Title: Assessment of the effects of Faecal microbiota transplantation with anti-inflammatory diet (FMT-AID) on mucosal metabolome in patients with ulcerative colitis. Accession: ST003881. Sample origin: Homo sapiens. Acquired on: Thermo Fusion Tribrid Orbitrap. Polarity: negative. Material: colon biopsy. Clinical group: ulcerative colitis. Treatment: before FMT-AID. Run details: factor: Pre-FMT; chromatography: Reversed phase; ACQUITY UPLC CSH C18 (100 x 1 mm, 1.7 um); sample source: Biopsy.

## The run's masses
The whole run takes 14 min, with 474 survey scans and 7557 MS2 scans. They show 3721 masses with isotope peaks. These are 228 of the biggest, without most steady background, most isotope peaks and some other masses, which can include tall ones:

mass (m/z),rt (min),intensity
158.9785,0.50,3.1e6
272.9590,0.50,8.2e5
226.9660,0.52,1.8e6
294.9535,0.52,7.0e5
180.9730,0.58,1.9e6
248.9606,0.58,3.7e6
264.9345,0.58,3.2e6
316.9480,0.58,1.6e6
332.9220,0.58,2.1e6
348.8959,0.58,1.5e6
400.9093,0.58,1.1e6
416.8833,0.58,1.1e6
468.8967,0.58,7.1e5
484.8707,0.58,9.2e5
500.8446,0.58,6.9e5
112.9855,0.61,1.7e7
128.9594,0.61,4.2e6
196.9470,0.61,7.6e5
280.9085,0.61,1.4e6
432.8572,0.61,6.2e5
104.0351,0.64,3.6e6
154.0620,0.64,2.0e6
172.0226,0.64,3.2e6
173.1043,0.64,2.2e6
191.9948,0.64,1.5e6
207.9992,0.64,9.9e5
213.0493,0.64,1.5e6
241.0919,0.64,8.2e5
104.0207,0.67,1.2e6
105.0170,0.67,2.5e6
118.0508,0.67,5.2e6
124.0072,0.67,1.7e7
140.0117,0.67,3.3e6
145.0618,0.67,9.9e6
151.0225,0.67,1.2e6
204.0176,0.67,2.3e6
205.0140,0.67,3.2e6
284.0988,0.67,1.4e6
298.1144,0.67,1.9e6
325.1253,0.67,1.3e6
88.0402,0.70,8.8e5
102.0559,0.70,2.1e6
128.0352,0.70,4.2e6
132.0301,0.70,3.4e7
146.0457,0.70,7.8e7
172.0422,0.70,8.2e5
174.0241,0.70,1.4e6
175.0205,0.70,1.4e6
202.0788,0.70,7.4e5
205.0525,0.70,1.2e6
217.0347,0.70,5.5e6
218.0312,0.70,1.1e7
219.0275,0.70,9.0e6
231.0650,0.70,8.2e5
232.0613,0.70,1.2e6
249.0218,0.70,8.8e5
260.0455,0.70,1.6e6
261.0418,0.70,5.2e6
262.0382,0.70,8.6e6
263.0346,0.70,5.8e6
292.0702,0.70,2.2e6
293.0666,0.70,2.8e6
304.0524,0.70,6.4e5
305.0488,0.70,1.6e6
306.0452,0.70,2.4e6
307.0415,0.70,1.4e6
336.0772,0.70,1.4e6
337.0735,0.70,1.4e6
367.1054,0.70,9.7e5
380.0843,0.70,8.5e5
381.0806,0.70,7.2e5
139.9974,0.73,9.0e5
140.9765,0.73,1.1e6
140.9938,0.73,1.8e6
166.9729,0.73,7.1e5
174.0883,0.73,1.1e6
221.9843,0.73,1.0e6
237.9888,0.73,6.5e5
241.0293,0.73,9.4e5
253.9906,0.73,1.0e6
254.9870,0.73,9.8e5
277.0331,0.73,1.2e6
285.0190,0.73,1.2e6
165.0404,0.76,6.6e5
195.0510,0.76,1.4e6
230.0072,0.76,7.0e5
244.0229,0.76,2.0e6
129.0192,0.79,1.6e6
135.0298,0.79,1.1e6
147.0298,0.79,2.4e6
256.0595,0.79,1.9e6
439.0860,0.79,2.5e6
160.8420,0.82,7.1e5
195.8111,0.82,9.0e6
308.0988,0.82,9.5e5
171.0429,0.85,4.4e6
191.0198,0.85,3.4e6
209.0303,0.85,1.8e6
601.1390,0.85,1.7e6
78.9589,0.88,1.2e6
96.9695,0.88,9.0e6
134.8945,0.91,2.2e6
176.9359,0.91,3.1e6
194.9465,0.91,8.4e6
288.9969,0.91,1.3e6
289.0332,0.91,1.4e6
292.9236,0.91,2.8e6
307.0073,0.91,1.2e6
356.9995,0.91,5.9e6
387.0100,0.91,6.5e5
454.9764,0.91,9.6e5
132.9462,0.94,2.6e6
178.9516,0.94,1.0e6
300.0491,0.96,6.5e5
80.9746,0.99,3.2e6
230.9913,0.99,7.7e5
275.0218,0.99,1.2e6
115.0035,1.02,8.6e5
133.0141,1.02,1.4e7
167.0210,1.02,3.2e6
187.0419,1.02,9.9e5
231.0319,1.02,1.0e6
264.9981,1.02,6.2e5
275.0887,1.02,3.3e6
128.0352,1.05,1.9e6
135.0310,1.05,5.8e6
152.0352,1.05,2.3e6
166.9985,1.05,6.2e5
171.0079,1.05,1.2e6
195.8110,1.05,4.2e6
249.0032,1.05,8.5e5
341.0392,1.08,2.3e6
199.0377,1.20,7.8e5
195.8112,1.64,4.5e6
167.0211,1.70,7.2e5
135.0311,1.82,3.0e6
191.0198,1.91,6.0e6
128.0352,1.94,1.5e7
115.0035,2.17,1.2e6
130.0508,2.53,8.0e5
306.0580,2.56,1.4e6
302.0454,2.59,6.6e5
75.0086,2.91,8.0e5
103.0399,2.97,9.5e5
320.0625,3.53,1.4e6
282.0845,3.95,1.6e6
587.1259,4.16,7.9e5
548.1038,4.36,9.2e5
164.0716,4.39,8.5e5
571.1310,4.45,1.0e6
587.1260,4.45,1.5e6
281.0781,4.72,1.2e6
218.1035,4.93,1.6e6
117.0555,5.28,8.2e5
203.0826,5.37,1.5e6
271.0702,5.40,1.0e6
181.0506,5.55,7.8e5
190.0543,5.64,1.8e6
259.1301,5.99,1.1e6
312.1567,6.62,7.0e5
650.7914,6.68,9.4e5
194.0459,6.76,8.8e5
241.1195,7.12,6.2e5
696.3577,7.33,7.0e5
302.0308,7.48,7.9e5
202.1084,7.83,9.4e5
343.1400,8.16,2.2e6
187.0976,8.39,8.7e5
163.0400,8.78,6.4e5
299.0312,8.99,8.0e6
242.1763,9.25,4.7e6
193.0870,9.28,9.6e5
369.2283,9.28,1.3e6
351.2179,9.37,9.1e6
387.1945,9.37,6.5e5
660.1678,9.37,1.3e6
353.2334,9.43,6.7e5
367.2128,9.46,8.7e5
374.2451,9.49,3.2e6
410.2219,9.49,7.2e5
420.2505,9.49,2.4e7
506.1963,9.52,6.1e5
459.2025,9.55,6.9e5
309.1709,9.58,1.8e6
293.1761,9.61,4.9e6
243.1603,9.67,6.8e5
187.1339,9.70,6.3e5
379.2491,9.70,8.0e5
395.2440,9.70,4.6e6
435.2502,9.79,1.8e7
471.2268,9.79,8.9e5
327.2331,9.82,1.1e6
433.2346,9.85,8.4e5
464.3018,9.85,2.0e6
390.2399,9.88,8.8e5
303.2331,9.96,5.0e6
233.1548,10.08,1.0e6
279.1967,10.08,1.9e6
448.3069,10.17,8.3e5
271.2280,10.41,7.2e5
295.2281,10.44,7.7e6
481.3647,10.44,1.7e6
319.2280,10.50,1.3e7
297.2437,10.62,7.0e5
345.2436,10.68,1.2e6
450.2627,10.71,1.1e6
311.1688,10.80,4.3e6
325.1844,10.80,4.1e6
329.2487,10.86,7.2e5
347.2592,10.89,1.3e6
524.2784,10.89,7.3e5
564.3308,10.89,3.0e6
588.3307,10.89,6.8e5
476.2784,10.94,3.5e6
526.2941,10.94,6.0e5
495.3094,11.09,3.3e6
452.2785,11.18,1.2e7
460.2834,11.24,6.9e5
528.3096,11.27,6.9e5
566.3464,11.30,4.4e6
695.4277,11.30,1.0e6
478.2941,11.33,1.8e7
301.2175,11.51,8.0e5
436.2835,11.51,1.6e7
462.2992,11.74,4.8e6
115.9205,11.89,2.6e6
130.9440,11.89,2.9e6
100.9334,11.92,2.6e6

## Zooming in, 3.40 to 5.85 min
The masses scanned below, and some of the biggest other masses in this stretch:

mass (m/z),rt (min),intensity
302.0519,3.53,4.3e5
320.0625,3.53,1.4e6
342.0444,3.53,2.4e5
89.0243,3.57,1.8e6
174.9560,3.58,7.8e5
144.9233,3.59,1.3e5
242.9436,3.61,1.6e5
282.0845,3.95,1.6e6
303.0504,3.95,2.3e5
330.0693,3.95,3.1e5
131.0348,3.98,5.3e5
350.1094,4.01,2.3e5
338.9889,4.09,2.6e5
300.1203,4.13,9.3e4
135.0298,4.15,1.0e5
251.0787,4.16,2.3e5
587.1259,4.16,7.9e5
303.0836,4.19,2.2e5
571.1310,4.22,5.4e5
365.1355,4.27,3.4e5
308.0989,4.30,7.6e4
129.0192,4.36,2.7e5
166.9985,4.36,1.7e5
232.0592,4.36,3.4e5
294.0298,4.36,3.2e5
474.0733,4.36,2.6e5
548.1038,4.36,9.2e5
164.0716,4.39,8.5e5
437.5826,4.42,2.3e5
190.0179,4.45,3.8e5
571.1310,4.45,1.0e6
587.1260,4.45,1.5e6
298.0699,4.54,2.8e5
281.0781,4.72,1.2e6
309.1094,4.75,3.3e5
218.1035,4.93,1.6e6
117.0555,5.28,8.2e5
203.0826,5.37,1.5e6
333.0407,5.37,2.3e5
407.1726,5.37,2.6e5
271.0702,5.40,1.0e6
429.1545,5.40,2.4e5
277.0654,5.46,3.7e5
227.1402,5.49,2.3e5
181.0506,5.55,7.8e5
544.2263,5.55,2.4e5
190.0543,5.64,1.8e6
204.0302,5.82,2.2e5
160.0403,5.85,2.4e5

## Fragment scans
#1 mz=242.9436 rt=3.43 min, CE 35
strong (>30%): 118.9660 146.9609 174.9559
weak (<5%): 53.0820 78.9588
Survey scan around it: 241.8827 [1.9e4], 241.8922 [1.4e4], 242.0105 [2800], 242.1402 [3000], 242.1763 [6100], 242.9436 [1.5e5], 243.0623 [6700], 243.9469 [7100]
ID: Likely inorganic or metal-containing ion.

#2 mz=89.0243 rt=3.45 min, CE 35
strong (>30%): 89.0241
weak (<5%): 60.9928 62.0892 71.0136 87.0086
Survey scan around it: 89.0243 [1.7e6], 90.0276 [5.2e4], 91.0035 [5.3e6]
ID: Ion formula probably C3H5O3-.
Chance of each structure for C3H6O3 [M-H]-: Lactic acid, CC(O)C(=O)O: 0.07 | Dihydroxyacetone, O=C(CO)CO: 0.07 | not listed: 0.86
Annotated peaks: 89.0241: precursor | 71.0136: C3H3O2- loss of H2O | 60.9928: CHO3- loss of C2H4

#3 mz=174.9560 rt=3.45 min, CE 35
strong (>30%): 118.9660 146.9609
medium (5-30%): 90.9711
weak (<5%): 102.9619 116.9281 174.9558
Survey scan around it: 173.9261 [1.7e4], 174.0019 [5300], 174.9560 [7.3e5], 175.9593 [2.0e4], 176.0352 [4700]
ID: Reads as calcium adduct ion (CaC3H3O6-).

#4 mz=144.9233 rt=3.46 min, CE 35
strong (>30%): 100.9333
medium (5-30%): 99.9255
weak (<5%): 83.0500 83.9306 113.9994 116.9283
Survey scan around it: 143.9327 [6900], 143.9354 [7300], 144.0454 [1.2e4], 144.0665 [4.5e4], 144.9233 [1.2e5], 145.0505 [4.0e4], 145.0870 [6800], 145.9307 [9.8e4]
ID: Likely inorganic or metal-containing ion.

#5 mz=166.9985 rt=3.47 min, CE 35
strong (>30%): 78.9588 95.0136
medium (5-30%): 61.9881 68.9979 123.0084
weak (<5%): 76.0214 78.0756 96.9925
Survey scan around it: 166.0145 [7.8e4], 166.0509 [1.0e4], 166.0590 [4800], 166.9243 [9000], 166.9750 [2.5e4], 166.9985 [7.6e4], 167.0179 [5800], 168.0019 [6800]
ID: Ion formula C7H3O5-; adduct and structure open. Some main peaks are unassigned, so the spectrum may be mixed.

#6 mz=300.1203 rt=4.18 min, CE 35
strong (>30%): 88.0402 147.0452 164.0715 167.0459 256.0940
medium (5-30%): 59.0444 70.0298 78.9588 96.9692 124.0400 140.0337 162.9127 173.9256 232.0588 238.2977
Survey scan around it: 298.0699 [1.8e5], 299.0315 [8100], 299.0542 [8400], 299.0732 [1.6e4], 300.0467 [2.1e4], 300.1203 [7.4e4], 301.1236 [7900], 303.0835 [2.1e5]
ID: Ion C12H18N3O6-, likely [M-H]- of C12H19N3O6; structure open. A better scan would help confirm this.
Chance of each structure for C12H19N3O6 [M-H]-: CC(NC(=O)C(NC(=O)C1CCC(=O)N1)C(C)O)C(=O)O (in silico): 0.12 | not listed: 0.88
Annotated peaks: 256.0940: C10H14N3O5- loss of C2H4O | 167.0459: C7H7N2O3- | 164.0715: C9H10NO2- | 147.0452: C9H7O2- | 124.0400: C6H6NO2- | 88.0402: C3H6NO2- | 70.0298: C3H4NO-

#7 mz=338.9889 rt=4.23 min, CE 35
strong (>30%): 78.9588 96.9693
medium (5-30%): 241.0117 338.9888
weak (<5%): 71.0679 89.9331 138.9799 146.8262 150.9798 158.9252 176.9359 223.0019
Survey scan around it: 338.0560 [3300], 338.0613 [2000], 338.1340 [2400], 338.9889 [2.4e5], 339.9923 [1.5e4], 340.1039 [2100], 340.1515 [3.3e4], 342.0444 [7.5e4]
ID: Ion C6H13O12P2-, likely [M-H]- of C6H14O12P2; structure open. Likely class: Organooxygen compounds.
Annotated peaks: 338.9888: precursor | 241.0117: C6H10O8P- loss of H3PO4 | 96.9693: H2O4P- | 78.9588: O3P-

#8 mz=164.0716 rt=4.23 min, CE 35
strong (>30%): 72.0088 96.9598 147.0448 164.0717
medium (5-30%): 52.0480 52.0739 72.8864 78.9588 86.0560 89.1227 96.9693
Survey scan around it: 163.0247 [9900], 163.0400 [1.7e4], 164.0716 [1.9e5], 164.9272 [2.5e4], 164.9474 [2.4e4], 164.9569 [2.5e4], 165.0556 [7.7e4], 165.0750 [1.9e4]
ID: C9H11NO2, seen as [M-H]-. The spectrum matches Phenylalanine, NC(Cc1ccccc1)C(=O)O (MSI level 2). Stereochemistry is not determined. (Organic acids and derivatives > Carboxylic acids and derivatives).
Annotated peaks: 164.0717: precursor | 147.0448: C9H7O2- loss of NH3 | 72.0088: C2H2NO2- loss of C7H8

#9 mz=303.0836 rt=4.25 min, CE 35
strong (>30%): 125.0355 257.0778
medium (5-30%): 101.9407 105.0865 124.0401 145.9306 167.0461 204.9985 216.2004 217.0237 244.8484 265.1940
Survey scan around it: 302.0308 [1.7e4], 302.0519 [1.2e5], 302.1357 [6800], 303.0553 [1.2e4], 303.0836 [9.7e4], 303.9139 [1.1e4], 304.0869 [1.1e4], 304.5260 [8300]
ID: Ion formula C11H15N2O8-; adduct and structure open.
Annotated peaks: 257.0778: C10H13N2O6- loss of CH2O2 | 204.9985: C6H5O8- loss of C5H10N2 | 167.0461: C7H7N2O3- | 125.0355: C5H5N2O2- | 124.0401: C6H6NO2-

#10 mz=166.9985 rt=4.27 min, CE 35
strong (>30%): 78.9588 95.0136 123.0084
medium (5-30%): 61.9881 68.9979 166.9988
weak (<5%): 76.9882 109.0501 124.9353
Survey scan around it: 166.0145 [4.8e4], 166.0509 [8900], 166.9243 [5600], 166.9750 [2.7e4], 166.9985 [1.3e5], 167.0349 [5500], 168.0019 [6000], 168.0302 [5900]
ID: Ion C7H3O5-, likely [M-H]- of C7H4O5; structure open.
Chance of each structure for C7H4O5 [M-H]-: 6-formyl-4-oxopyran-2-carboxylic acid, O=Cc1cc(=O)cc(C(=O)O)o1: 0.12 | O=C(O)C1=CC(=O)C(O)=CC1=O (in silico): 0.07 | 2-oxo-3-(5-oxofuran-2-ylidene)propanoic acid, O=C1C=CC(=CC(=O)C(=O)O)O1: 0.05 | not listed: 0.76
Annotated peaks: 166.9988: precursor | 95.0136: C5H3O2- loss of C2O3 | 68.9979: C3HO2- loss of C4H2O3

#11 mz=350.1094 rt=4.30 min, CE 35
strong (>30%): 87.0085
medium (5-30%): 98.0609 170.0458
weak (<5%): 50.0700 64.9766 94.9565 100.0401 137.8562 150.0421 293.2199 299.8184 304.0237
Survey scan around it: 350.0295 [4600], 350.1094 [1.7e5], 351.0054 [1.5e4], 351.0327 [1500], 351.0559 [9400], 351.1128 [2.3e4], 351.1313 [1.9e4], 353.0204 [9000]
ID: Ion C13H20NO10-, likely [M-H]- of C13H21NO10; structure open. Likely class: Organooxygen compounds.
Chance of each structure for C13H21NO10 [M-H]-: N-Acetyl-9-O-acetylneuraminic acid, CC(=O)NC1C(O)CC(O)(C(=O)O)OC1C(O)C(O)COC(C)=O: 0.47 | 7-O-Acetyl-N-acetylneuraminic acid, CC(=O)NC1C(O)CC(O)(C(=O)O)OC1C(OC(C)=O)C(O)CO: 0.10 | CC(=O)NC(C(O)CC(=O)C(=O)O)C(O)C(O)C(O)COC(C)=O: 0.05 | CC(=O)NC1C(O)CC(O)(C(=O)O)OC1C(O)C(CO)OC(C)=O: 0.04 | CC(=O)NC1C(OC(C)=O)CC(O)(C(=O)O)OC1C(O)C(O)CO: 0.03 | not listed: 0.31
Annotated peaks: 170.0458: C7H8NO4- | 98.0609: C5H8NO- | 87.0085: C3H3O3-

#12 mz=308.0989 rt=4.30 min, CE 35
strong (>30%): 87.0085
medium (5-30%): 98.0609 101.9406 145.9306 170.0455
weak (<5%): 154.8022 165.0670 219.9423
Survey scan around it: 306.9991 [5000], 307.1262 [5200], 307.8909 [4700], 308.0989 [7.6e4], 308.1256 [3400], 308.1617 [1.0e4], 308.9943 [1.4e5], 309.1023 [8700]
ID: Ion C11H18NO9-, likely [M-H]- of C11H19NO9; structure open. Likely class: Organooxygen compounds.
Annotated peaks: 170.0455: C7H8NO4- | 98.0609: C5H8NO- | 87.0085: C3H3O3-

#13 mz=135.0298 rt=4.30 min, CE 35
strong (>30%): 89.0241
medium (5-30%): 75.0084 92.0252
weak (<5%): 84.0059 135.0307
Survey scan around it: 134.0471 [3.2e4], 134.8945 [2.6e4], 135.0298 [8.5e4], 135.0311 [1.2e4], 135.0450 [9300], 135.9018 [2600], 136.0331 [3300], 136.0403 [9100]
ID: Ion formula C4H7O5-; adduct and structure open.
Annotated peaks: 135.0307: precursor | 89.0241: C3H5O3- loss of CH2O2 | 75.0084: C2H3O3- loss of C2H4O2

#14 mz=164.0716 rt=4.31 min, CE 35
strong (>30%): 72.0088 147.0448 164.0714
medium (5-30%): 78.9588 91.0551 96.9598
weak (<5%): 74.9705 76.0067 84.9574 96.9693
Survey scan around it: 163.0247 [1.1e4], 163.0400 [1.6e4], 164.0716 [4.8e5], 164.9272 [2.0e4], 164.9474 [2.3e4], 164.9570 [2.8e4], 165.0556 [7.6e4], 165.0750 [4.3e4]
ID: C9H11NO2, seen as [M-H]-. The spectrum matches Phenylalanine, NC(Cc1ccccc1)C(=O)O (MSI level 2).
Annotated peaks: 164.0714: precursor | 147.0448: C9H7O2- loss of NH3 | 72.0088: C2H2NO2- loss of C7H8

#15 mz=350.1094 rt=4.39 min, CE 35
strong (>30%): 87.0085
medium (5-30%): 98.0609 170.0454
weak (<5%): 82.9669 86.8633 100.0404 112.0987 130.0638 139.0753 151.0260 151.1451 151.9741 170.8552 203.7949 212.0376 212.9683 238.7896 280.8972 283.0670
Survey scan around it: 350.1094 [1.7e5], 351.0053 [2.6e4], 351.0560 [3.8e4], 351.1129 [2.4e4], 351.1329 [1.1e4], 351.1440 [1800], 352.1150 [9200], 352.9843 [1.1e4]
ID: Ion C13H20NO10-, likely [M-H]- of C13H21NO10; structure open. Likely class: Organooxygen compounds.
Chance of each structure for C13H21NO10 [M-H]-: N-Acetyl-9-O-acetylneuraminic acid, CC(=O)NC1C(O)CC(O)(C(=O)O)OC1C(O)C(O)COC(C)=O: 0.47 | 7-O-Acetyl-N-acetylneuraminic acid, CC(=O)NC1C(O)CC(O)(C(=O)O)OC1C(OC(C)=O)C(O)CO: 0.10 | CC(=O)NC(C(O)CC(=O)C(=O)O)C(O)C(O)C(O)COC(C)=O: 0.05 | CC(=O)NC1C(O)CC(O)(C(=O)O)OC1C(O)C(CO)OC(C)=O: 0.04 | CC(=O)NC1C(OC(C)=O)CC(O)(C(=O)O)OC1C(O)C(O)CO: 0.03 | not listed: 0.31
Annotated peaks: 170.0454: C7H8NO4- | 98.0609: C5H8NO- | 87.0085: C3H3O3-

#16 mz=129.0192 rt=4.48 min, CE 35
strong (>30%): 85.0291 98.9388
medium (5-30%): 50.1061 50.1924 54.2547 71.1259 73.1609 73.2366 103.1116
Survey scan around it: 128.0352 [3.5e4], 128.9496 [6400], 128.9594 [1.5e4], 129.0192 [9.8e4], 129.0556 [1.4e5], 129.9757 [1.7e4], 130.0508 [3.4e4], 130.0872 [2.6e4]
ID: Ion formula probably C5H5O4-. Some main peaks are unassigned, so the spectrum may be mixed. The spectrum may be mixed.

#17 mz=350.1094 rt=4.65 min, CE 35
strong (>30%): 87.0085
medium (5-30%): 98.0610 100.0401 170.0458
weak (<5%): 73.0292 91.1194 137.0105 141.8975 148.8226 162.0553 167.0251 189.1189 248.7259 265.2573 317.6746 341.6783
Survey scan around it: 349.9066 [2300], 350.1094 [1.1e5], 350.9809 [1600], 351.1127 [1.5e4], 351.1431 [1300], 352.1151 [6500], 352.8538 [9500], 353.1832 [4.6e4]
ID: Ion C13H20NO10-, likely [M-H]- of C13H21NO10; structure open. Likely class: Organooxygen compounds.
Chance of each structure for C13H21NO10 [M-H]-: N-Acetyl-9-O-acetylneuraminic acid, CC(=O)NC1C(O)CC(O)(C(=O)O)OC1C(O)C(O)COC(C)=O: 0.47 | 7-O-Acetyl-N-acetylneuraminic acid, CC(=O)NC1C(O)CC(O)(C(=O)O)OC1C(OC(C)=O)C(O)CO: 0.10 | CC(=O)NC(C(O)CC(=O)C(=O)O)C(O)C(O)C(O)COC(C)=O: 0.05 | CC(=O)NC1C(O)CC(O)(C(=O)O)OC1C(O)C(CO)OC(C)=O: 0.04 | CC(=O)NC1C(OC(C)=O)CC(O)(C(=O)O)OC1C(O)C(O)CO: 0.03 | not listed: 0.31
Annotated peaks: 170.0458: C7H8NO4- | 100.0401: C4H6NO2- | 98.0610: C5H8NO- | 87.0085: C3H3O3-

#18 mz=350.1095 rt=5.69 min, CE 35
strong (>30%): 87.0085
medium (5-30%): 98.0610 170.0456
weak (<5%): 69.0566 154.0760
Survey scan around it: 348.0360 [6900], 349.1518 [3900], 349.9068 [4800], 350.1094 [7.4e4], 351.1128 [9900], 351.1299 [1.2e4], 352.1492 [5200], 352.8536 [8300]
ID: Ion C13H20NO10-, likely [M-H]- of C13H21NO10; structure open. Likely class: Organooxygen compounds.
Chance of each structure for C13H21NO10 [M-H]-: N-Acetyl-9-O-acetylneuraminic acid, CC(=O)NC1C(O)CC(O)(C(=O)O)OC1C(O)C(O)COC(C)=O: 0.47 | 7-O-Acetyl-N-acetylneuraminic acid, CC(=O)NC1C(O)CC(O)(C(=O)O)OC1C(OC(C)=O)C(O)CO: 0.10 | CC(=O)NC(C(O)CC(=O)C(=O)O)C(O)C(O)C(O)COC(C)=O: 0.05 | CC(=O)NC1C(O)CC(O)(C(=O)O)OC1C(O)C(CO)OC(C)=O: 0.04 | CC(=O)NC1C(OC(C)=O)CC(O)(C(=O)O)OC1C(O)C(O)CO: 0.03 | not listed: 0.31
Annotated peaks: 170.0456: C7H8NO4- | 98.0610: C5H8NO- | 87.0085: C3H3O3-

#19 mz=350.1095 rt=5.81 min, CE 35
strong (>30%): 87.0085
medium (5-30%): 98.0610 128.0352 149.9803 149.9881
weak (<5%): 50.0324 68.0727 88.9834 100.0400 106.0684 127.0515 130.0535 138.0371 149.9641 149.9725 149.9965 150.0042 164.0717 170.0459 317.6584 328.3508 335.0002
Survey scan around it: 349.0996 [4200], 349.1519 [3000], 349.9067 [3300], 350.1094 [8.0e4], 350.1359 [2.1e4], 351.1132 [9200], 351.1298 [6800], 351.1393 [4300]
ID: Ion C13H20NO10-, likely [M-H]- of C13H21NO10; structure open. Likely class: Organooxygen compounds.
Chance of each structure for C13H21NO10 [M-H]-: N-Acetyl-9-O-acetylneuraminic acid, CC(=O)NC1C(O)CC(O)(C(=O)O)OC1C(O)C(O)COC(C)=O: 0.49 | 7-O-Acetyl-N-acetylneuraminic acid, CC(=O)NC1C(O)CC(O)(C(=O)O)OC1C(OC(C)=O)C(O)CO: 0.14 | CC(=O)NC1C(O)CC(O)(C(=O)O)OC1C(O)C(CO)OC(C)=O: 0.05 | CC(=O)NC1C(OC(C)=O)CC(O)(C(=O)O)OC1C(O)C(O)CO: 0.04 | not listed: 0.28
Annotated peaks: 170.0459: C7H8NO4- | 164.0717: C9H10NO2- | 128.0352: C5H6NO3- | 98.0610: C5H8NO- | 87.0085: C3H3O3-

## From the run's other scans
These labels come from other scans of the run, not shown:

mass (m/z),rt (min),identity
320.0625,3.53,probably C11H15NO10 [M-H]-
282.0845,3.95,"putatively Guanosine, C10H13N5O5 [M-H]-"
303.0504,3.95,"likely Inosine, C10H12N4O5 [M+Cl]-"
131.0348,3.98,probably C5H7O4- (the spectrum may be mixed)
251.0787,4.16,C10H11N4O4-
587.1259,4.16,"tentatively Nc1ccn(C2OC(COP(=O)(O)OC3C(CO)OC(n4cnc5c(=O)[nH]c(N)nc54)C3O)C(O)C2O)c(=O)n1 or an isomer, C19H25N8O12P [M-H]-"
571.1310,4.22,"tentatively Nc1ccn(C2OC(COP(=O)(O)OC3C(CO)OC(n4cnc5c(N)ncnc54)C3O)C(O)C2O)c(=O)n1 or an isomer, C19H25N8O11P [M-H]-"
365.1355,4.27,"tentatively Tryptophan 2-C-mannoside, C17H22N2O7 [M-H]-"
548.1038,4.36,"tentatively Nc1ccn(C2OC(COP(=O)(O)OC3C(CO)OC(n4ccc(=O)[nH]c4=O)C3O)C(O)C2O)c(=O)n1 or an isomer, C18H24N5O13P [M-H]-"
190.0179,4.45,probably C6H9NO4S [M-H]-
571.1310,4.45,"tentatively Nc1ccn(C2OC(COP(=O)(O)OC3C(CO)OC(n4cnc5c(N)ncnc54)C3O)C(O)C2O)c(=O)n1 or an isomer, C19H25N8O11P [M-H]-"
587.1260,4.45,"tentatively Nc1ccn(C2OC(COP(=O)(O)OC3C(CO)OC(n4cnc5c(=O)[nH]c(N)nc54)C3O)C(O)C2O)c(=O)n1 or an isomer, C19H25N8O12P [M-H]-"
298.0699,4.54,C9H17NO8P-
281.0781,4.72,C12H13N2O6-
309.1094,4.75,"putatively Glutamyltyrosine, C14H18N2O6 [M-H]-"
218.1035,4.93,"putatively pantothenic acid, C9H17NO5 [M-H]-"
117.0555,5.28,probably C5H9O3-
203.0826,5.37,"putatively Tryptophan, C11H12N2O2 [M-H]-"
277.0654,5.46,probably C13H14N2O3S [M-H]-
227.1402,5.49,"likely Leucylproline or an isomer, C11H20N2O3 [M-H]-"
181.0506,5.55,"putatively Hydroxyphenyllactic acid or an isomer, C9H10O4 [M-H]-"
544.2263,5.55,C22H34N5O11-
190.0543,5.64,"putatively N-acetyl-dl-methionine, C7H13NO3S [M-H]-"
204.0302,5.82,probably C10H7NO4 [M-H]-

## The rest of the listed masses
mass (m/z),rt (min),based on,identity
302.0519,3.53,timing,probably [M-H-H2O]- of the molecule that gives 320.0625 (C11H15NO10)
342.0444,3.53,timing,probably [M+Na-2H]- of the molecule that gives 320.0625 (C11H15NO10)
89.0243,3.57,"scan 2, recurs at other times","tentatively C3H5O3- (perhaps background, or a peak's tail)"
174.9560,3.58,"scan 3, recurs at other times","probably a calcium adduct ion (perhaps background, or a peak's tail)"
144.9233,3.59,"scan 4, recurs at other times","probably an inorganic or metal-containing ion (perhaps background, or a peak's tail)"
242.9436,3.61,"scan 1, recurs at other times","probably an inorganic or metal-containing ion (perhaps background, or a peak's tail)"
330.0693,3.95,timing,probably [M+NO3]- of the molecule that gives 303.0504 (likely Inosine)
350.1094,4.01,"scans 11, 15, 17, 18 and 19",probably C13H21NO10 [M-H]-
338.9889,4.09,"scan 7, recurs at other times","probably C6H14O12P2 [M-H]- (perhaps background, or a peak's tail)"
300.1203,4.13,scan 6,probably C12H19N3O6 [M-H]-
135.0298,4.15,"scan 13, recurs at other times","C4H7O5- (perhaps background, or a peak's tail)"
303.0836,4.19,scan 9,C11H15N2O8-
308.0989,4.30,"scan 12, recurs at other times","probably C11H19NO9 [M-H]- (perhaps background, or a peak's tail)"
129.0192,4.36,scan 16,tentatively C5H5O4- (the spectrum may be mixed)
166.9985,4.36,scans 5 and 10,probably C7H4O5 [M-H]-
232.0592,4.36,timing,probably [M-H+HCOONa]- of the molecule that gives 164.0716 (putatively Phenylalanine)
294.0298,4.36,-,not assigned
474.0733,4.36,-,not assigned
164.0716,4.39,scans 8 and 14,"putatively Phenylalanine, C9H11NO2 [M-H]-"
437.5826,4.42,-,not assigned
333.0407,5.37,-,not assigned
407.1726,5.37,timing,probably [2M-H]- of the molecule that gives 203.0826 (putatively Tryptophan)
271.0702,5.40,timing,probably [M-H+HCOONa]- of the molecule that gives 203.0826 (putatively Tryptophan)
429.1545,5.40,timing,probably [2M+Na-2H]- of the molecule that gives 203.0826 (putatively Tryptophan)
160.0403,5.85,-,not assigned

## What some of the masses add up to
- At 3.53 min, 3 masses probably come from one molecule, C11H15NO10: 320.0625 [M-H]-, 342.0444 [M+Na-2H]- and 302.0519 [M-H-H2O]-.
- At 3.95 min, 2 masses probably come from one molecule, likely Inosine (C10H12N4O5): 303.0504 [M+Cl]- and 330.0693 [M+NO3]-.
- At 4.39 min, 2 masses probably come from one molecule, putatively Phenylalanine (C9H11NO2): 164.0716 [M-H]- and 232.0592 [M-H+HCOONa]-.
- At 5.37 min, 4 masses probably come from one molecule, putatively Tryptophan (C11H12N2O2): 203.0826 [M-H]-, 271.0702 [M-H+HCOONa]-, 407.1726 [2M-H]- and 429.1545 [2M+Na-2H]-.